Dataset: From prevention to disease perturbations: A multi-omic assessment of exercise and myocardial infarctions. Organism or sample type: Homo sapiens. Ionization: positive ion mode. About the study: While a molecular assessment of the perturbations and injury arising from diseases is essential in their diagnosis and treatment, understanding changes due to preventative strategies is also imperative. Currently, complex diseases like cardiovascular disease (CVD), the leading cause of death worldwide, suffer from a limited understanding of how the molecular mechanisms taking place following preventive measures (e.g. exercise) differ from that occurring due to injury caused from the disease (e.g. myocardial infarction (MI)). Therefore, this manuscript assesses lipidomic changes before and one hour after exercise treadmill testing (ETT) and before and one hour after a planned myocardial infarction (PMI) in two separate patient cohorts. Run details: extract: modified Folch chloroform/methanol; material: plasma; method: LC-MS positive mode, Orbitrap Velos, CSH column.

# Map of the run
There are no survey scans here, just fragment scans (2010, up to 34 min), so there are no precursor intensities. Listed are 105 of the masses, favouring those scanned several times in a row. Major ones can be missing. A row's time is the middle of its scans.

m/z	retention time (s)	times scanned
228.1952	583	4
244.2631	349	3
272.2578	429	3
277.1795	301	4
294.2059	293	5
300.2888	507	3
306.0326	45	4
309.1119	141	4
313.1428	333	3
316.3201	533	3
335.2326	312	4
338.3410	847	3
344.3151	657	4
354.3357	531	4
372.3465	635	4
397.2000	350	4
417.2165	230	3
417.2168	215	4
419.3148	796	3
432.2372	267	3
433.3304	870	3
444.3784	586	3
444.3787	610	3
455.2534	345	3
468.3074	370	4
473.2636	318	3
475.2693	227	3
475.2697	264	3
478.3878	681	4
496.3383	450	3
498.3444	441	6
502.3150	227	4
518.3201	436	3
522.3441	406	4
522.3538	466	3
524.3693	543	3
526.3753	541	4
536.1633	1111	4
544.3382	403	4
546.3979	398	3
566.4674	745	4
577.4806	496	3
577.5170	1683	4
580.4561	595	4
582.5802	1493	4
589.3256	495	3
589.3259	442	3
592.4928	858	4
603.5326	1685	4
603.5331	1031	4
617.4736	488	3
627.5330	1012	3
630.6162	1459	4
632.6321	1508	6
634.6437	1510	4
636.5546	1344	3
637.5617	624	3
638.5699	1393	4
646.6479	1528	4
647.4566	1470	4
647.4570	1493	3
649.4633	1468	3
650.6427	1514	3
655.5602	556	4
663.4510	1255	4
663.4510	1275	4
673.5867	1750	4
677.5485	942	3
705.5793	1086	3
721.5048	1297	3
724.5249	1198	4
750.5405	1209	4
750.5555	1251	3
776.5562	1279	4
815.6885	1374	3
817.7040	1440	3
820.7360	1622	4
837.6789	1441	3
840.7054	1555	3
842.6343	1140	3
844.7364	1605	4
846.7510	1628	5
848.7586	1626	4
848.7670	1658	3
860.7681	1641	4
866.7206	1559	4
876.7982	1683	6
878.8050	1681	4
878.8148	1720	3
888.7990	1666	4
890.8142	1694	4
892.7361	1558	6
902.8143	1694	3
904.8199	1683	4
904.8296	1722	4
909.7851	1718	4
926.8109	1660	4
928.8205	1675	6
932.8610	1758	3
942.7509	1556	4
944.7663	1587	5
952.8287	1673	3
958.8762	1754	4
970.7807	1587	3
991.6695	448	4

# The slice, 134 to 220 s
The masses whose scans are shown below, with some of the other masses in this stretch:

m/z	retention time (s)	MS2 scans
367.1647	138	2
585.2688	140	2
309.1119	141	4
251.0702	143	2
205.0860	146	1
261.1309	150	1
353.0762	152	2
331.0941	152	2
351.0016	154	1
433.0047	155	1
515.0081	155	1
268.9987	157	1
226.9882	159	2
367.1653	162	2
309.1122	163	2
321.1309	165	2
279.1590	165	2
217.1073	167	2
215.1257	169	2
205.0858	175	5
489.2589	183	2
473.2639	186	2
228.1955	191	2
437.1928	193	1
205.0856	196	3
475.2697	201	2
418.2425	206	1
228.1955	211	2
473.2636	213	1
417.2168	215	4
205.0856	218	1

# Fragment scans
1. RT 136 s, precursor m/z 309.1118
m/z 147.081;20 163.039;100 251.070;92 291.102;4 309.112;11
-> Ion C19H17O4+, likely [M+H]+ of C19H16O4; structure open. Class: Coumarins and derivatives.

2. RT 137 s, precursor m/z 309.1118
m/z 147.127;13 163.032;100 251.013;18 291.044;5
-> Ion formula C19H17O4+; adduct and structure open. This scan alone may not settle the call. Some main peaks are unassigned, so the spectrum may be mixed.

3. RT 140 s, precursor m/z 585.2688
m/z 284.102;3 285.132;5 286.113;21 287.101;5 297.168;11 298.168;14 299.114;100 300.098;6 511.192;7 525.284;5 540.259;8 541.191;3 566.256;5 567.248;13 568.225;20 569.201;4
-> Assigned ions: 300.098 C15H14N3O4+, 299.114 C15H15N4O3+, 297.168 C16H25O5+. Best ion formula, uncertain: C33H37N4O6+.

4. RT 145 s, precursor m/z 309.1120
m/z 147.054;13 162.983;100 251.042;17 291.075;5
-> Ion formula C19H17O4+; adduct and structure open. This scan alone may not settle the call. Some main peaks are unassigned, so the spectrum may be mixed.

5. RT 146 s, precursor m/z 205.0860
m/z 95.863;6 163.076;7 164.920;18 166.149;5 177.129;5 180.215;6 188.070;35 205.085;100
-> Precursor loses C2H2O to 163.076. Best ion formula, uncertain: C12H13O3+. This scan alone may not settle the call.

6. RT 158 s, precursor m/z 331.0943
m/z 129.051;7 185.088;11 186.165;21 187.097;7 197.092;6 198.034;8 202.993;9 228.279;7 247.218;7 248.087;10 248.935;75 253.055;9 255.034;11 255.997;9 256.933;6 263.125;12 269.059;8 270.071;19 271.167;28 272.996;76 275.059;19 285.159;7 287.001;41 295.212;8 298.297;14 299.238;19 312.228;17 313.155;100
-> Best ion formula, uncertain: C19H16NaO4+. This ion alone may not settle the call. Some main peaks are unassigned, so the spectrum may be mixed.

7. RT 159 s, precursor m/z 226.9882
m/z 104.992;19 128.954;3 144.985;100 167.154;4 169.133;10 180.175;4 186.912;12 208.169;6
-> Reads as inorganic or metal-containing ion.

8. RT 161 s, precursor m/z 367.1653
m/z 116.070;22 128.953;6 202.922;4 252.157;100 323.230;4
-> Low-mass fragments fit 116.070 C5H10NO2+. Ranked ion formulas (unconfirmed): C16H28N2NaO4S+ 0.11. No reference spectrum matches.

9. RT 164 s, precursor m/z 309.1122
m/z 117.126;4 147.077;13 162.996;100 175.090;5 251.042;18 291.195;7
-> Ion formula C19H17O4+; adduct and structure open. This scan alone may not settle the call. Some main peaks are unassigned, so the spectrum may be mixed.

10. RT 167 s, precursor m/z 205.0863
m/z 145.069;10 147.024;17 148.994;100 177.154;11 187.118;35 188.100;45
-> Best ion formula, uncertain: C12H13O3+. This scan alone may not settle the call. Some main peaks are unassigned, so the spectrum may be mixed.

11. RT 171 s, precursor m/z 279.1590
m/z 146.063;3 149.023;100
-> Best ion formula, uncertain: C16H23O4+. Class: Benzene and substituted derivatives.
Candidates for C16H22O4 [M+H]+, with the chance of each:
25% Dibutyl phthalate, CCCCOC(=O)c1ccccc1C(=O)OCCCC
75% other

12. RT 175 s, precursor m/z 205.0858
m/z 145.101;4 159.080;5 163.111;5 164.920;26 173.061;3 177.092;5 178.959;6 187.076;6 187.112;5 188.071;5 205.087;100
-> Precursor loses H2O to 187.076, CO to 177.092, CH4O to 173.061, CH2O2 to 159.080. Low-mass fragments fit 145.101 C11H13+. No confident formula. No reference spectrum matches.

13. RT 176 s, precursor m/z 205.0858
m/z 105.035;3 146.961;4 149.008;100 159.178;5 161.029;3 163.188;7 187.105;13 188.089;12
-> Best ion formula, uncertain: C12H13O3+. This scan alone may not settle the call. Some main peaks are unassigned, so the spectrum may be mixed.

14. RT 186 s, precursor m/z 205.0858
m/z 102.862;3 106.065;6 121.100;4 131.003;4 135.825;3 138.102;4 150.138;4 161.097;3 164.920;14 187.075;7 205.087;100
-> Precursor loses H2O to 187.075, CO2 to 161.097. Best ion formula, uncertain: C12H13O3+. This scan alone may not settle the call.

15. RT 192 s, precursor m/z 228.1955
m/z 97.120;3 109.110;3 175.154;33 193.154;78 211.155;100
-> Ion formula C13H26NO2+; adduct and structure open. This scan alone may not settle the call. Some main peaks are unassigned, so the spectrum may be mixed.

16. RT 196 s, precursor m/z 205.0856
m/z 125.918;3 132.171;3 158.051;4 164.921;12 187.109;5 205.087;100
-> Best ion formula, uncertain: C12H13O3+. This scan alone may not settle the call.

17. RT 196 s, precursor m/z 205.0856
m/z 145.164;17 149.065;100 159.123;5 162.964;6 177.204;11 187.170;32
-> Best ion formula, uncertain: C12H13O3+. This scan alone may not settle the call. Some main peaks are unassigned, so the spectrum may be mixed.

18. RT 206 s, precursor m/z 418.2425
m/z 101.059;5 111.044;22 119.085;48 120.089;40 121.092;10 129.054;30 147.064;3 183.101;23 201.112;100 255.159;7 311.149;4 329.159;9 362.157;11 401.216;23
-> Fragments: 201.112 C10H17O4+, 119.085 C9H11+. Ion formula C20H36NO8+; adduct and structure open.

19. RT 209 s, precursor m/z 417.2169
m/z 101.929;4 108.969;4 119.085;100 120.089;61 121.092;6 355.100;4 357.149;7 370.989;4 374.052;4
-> Best ion formula, uncertain: C24H31O6+. The selected precursor is its M+2 isotope peak.

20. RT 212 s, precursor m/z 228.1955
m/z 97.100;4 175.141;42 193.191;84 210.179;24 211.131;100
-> Ion formula C13H26NO2+; adduct and structure open. This scan alone may not settle the call. Some main peaks are unassigned, so the spectrum may be mixed.

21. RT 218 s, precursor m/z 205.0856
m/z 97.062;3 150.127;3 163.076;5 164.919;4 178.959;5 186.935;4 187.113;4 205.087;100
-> Precursor loses C2H2O to 163.076. Best ion formula, uncertain: C12H13O3+. This scan alone may not settle the call.

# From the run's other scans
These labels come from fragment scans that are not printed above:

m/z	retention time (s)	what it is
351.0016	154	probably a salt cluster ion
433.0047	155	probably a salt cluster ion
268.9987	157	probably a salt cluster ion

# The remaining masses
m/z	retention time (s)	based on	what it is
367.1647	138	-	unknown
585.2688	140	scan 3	tentatively C33H37N4O6+
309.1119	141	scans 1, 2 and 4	probably C19H16O4 [M+H]+
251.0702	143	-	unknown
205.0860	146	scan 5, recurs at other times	tentatively C12H13O3+ (perhaps background, or a peak's tail)
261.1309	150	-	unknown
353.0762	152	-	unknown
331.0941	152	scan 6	tentatively C19H16NaO4+ (the spectrum may be mixed)
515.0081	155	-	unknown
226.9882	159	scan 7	probably an inorganic or metal-containing ion
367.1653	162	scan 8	unknown
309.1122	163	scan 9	probably C19H17O4+ (the spectrum may be mixed)
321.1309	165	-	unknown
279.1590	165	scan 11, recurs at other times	tentatively C16H23O4+ (perhaps background, or a peak's tail)
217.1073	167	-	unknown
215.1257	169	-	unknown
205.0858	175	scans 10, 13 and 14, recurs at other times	tentatively C12H13O3+ (the spectrum may be mixed) (perhaps background, or a peak's tail)
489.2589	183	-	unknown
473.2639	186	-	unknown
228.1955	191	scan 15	probably C13H26NO2+ (the spectrum may be mixed)
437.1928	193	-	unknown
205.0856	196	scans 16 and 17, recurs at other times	tentatively C12H13O3+ (perhaps background, or a peak's tail)
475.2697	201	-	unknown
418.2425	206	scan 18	C20H36NO8+
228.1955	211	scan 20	probably C13H26NO2+ (the spectrum may be mixed)
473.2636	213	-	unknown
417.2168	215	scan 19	perhaps an isotope peak of C24H31O6+
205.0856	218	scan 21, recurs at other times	tentatively C12H13O3+ (perhaps background, or a peak's tail)